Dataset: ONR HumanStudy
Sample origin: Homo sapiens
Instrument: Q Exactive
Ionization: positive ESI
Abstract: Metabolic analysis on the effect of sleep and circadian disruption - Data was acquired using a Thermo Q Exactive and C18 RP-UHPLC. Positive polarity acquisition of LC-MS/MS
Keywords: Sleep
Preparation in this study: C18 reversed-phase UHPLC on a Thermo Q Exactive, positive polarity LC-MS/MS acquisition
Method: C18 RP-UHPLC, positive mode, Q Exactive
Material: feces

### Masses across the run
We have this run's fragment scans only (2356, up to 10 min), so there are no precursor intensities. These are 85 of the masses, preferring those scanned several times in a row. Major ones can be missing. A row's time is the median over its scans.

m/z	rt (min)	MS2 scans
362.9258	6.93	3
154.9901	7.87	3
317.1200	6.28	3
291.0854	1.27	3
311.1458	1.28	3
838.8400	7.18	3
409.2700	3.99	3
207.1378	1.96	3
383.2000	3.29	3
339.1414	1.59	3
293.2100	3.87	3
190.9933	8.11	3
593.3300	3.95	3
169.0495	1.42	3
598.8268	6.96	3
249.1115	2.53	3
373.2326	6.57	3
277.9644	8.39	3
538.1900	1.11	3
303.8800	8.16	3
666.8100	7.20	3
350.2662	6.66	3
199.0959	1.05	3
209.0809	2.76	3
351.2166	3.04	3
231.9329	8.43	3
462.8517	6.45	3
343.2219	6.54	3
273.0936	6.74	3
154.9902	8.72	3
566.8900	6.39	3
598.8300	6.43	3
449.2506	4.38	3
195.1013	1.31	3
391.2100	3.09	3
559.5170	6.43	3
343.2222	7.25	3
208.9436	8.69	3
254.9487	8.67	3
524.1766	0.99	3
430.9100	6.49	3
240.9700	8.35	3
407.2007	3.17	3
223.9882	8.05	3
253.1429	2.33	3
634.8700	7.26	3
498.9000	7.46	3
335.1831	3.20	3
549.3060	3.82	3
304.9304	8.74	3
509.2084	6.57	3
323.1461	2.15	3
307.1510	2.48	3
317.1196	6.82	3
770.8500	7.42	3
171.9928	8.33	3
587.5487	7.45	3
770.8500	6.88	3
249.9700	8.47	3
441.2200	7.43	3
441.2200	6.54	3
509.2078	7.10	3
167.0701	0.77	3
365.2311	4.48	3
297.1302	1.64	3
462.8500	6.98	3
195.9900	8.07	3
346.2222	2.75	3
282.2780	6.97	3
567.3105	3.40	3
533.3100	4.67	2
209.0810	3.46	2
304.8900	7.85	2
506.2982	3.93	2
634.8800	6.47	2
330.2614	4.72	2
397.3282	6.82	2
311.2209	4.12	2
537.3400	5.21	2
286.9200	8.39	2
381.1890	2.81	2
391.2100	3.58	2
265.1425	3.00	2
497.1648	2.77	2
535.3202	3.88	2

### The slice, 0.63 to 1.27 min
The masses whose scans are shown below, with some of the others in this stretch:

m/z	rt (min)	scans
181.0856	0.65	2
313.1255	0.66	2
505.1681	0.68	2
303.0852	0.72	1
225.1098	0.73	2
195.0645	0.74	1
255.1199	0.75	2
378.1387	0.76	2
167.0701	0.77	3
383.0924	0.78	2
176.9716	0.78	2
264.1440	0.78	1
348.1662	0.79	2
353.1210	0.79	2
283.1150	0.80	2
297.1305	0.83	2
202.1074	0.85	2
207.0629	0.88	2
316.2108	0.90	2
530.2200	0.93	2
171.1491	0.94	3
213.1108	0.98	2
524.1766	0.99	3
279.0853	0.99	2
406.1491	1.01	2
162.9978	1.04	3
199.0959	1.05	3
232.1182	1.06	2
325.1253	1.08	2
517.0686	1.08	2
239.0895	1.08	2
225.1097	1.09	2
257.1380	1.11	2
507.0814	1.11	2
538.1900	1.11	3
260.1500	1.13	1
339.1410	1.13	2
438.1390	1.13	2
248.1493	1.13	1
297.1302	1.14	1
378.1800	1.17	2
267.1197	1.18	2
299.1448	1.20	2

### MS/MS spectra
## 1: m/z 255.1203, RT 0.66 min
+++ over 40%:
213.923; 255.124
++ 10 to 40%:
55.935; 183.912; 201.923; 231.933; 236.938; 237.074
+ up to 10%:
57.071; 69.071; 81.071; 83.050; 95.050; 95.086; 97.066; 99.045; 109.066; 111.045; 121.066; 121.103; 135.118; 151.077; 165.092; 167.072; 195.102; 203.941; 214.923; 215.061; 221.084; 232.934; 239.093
Small ions: 99.045 C5H7O2+, 97.066 C6H9O+, 95.086 C7H11+, 81.071 C6H9+, 69.071 C5H9+, 57.071 C4H9+.

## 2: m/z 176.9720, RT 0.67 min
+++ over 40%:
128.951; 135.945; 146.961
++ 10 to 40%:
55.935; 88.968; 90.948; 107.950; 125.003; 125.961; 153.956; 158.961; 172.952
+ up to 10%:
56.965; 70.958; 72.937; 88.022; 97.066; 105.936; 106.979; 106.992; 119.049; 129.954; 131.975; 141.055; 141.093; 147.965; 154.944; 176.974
Likely inorganic or metal-containing ion.

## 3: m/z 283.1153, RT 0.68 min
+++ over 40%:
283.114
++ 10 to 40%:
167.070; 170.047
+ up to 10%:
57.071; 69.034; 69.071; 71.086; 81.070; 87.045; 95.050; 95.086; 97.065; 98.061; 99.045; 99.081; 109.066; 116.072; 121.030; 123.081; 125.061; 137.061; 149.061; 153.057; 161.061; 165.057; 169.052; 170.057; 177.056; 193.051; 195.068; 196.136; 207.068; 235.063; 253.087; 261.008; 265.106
Likely calcium adduct ion: CaC12H23N2OS+.

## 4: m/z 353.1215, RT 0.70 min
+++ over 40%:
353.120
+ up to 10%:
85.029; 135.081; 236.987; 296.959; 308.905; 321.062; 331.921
Composition C15H22NaO8+; not identified further. Another ion of the same compound would help confirm this.

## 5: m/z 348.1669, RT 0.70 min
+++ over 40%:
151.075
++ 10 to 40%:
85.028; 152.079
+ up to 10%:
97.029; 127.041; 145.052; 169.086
Tentatively COc1cc(CCO)ccc1OC1OC(CO)C(O)C(O)C1O or a related isomer (C15H22O8, [M+NH4]+). Likely class: Organooxygen compounds. This scan alone may not settle the call.
Ranked candidates for C15H22O8 [M+NH4]+: COc1cc(CCO)ccc1OC1OC(CO)C(O)C(O)C1O, p=0.10; COc1cc(CCOC2OC(CO)C(O)C(O)C2O)ccc1O, p=0.06; other, p=0.84
Fragment ions: 85.028 C4H5O2+; 97.029 C5H5O2+; 151.075 C9H11O2+; 169.086 C9H13O3+

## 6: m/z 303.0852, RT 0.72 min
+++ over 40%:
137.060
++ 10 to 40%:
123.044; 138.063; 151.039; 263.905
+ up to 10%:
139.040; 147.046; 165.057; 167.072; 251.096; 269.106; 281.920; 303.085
C16H15O6+; most likely C16H14O6 as [M+H]+. No structure assigned.
Fragment ions: 123.044 C7H7O2+; 137.060 C8H9O2+; 151.039 C8H7O3+; 303.085 C16H15O6+ precursor

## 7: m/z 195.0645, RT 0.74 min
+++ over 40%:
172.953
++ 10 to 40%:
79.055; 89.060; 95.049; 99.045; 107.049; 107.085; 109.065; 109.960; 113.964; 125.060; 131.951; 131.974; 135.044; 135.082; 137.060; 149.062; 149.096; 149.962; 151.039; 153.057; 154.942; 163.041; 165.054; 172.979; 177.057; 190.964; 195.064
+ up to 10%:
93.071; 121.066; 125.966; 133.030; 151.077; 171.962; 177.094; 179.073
Ion formula probably C10H11O4+.

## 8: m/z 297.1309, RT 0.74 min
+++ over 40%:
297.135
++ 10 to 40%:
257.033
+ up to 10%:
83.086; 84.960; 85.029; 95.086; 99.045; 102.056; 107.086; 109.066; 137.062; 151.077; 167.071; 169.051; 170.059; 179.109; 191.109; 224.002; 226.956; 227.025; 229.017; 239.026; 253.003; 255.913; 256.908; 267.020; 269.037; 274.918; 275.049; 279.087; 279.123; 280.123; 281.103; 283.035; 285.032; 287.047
Small ions: 109.066 C7H9O+, 107.086 C8H11+, 102.056 C4H8NO2+, 99.045 C5H7O2+, 95.086 C7H11+, 85.029 C4H5O2+, 83.086 C6H11+.

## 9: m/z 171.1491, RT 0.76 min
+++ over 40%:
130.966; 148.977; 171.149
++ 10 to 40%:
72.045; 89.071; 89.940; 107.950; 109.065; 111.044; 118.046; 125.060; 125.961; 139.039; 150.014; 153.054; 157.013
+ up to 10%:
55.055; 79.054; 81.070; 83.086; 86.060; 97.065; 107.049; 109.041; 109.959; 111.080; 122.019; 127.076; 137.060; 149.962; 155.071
Ion formula probably C9H19N2O+. Much of the strong signal is not assigned to this ion.

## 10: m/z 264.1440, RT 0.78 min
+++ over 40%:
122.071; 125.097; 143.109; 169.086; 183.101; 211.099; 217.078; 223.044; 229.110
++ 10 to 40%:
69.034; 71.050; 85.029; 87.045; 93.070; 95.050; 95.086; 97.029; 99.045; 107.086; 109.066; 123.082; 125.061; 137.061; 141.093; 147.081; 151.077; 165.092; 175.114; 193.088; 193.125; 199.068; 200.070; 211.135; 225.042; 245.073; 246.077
Composition C11H22NO6+; not identified further. This scan alone may not settle the call.

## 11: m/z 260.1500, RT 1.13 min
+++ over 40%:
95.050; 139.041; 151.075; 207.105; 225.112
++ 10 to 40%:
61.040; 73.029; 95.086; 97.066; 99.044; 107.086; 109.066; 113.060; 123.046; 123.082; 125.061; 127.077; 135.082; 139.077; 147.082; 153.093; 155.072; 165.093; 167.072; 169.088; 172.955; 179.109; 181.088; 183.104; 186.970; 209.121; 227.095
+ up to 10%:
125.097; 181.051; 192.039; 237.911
Ion formula probably C12H22NO5+.

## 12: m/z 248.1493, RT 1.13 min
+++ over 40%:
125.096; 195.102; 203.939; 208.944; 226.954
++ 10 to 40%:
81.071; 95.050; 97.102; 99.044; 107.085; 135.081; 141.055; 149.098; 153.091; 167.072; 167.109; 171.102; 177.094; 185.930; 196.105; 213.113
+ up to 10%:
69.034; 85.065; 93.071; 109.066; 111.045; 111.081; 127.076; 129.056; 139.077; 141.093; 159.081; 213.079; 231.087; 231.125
C11H22NO5+; most likely C11H18O5 as [M+NH4]+. No structure assigned.
Fragment ions: 69.034 C4H5O+; 81.071 C6H9+; 85.065 C5H9O+; 93.071 C7H9+; 95.050 C6H7O+; 97.102 C7H13+; 99.044 C5H7O2+; 107.085 C8H11+; 109.066 C7H9O+; 111.045 C6H7O2+; 111.081 C7H11O+; 127.076 C7H11O2+; 159.081 C11H11O+; 171.102 C9H15O3+ loss of C2H7NO2; 195.102 C11H15O3+ loss of 2 H2O + NH3; 213.113 C11H17O4+ loss of H2O + NH3

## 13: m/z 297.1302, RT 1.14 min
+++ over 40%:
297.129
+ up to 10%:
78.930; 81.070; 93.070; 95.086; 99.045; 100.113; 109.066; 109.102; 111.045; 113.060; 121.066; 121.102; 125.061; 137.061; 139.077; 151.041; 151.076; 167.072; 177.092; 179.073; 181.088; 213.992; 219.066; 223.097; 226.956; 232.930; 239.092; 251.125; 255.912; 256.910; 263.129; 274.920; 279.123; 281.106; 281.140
Precursor loses CH2O2 to 251.125. Small ions: 125.061 C7H9O2+, 121.066 C8H9O+, 111.045 C6H7O2+, 109.102 C8H13+, 109.066 C7H9O+, 100.113 C6H14N+, 95.086 C7H11+, 93.070 C7H9+, 81.070 C6H9+.

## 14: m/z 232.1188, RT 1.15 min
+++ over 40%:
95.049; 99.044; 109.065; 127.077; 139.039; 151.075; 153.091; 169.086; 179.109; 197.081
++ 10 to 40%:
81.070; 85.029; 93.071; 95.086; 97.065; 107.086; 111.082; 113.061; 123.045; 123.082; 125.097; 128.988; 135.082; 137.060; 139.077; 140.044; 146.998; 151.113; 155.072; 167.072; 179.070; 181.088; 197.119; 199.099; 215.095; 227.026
Ion formula probably C10H18NO5+.
Fragment ions: 81.070 C6H9+; 85.029 C4H5O2+; 93.071 C7H9+; 95.049 C6H7O+; 95.086 C7H11+; 97.065 C6H9O+; 99.044 C5H7O2+; 107.086 C8H11+; 109.065 C7H9O+; 111.082 C7H11O+; 113.061 C6H9O2+; 123.045 C7H7O2+; 137.060 C8H9O2+; 139.039 C7H7O3+; 151.075 C9H11O2+; 169.086 C9H13O3+ loss of CH5NO2; 179.070 C10H11O3+ loss of 2 H2O + NH3; 197.081 C10H13O4+ loss of H2O + NH3

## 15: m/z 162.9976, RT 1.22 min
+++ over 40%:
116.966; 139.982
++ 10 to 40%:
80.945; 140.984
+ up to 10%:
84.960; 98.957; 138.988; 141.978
Likely inorganic or metal-containing ion.

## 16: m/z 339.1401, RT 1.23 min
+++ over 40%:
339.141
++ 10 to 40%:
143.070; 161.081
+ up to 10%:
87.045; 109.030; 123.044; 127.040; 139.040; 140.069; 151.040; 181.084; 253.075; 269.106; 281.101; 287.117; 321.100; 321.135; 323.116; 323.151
Small ions: 109.030 C6H5O2+, 87.045 C4H7O2+.

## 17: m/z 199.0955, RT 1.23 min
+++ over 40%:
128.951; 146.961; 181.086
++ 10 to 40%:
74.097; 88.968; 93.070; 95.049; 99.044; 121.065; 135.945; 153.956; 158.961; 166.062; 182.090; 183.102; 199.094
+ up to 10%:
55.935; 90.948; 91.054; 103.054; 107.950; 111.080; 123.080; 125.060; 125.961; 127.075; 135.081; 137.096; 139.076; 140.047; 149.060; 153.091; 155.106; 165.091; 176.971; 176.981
Composition C10H15O4+; not identified further. This scan alone may not settle the call.

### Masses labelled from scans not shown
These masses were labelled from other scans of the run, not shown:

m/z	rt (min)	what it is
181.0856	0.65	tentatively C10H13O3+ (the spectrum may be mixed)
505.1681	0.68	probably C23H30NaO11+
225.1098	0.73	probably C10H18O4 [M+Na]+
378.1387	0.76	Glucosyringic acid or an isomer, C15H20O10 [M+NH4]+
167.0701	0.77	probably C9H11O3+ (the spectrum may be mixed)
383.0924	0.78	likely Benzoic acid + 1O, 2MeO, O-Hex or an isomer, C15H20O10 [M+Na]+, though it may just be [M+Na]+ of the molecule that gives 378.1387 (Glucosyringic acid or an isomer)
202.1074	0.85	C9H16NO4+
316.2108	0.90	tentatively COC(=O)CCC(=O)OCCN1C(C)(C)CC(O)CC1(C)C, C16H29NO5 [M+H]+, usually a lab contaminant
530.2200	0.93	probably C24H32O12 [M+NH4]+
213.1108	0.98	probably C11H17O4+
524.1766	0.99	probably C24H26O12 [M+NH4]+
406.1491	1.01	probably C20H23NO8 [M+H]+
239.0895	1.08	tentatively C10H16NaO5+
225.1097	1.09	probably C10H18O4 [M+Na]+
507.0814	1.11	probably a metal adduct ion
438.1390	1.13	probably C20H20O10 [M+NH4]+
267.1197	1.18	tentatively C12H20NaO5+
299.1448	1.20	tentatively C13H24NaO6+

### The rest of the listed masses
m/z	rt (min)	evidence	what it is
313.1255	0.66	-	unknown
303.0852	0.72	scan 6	probably C16H14O6 [M+H]+
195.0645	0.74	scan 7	tentatively C10H11O4+
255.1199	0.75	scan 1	unknown
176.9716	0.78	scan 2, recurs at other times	probably an inorganic or metal-containing ion (perhaps background, or a peak's tail)
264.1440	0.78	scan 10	probably C11H22NO6+
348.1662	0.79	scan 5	tentatively COc1cc(CCO)ccc1OC1OC(CO)C(O)C(O)C1O or an isomer, C15H22O8 [M+NH4]+
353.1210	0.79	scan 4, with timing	probably [M+Na]+ of the molecule that gives 348.1662 (tentatively COc1cc(CCO)ccc1OC1OC(CO)C(O)C(O)C1O or an isomer)
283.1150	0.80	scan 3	probably a calcium adduct ion
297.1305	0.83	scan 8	unknown
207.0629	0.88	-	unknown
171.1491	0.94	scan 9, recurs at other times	tentatively C9H19N2O+ (the spectrum may be mixed) (perhaps background, or a peak's tail)
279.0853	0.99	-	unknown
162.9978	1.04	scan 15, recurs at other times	probably an inorganic or metal-containing ion (perhaps background, or a peak's tail)
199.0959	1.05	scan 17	probably C10H15O4+
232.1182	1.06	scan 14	tentatively C10H18NO5+
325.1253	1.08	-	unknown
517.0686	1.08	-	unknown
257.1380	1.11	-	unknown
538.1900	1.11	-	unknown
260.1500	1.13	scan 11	tentatively C12H22NO5+
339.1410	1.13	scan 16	unknown
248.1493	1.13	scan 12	probably C11H18O5 [M+NH4]+
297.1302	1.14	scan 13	unknown
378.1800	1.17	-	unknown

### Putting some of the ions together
- At 0.79 min, 2 masses probably come from one molecule, tentatively COc1cc(CCO)ccc1OC1OC(CO)C(O)C(O)C1O or an isomer (C15H22O8): 348.1662 [M+NH4]+ and 353.1210 [M+Na]+.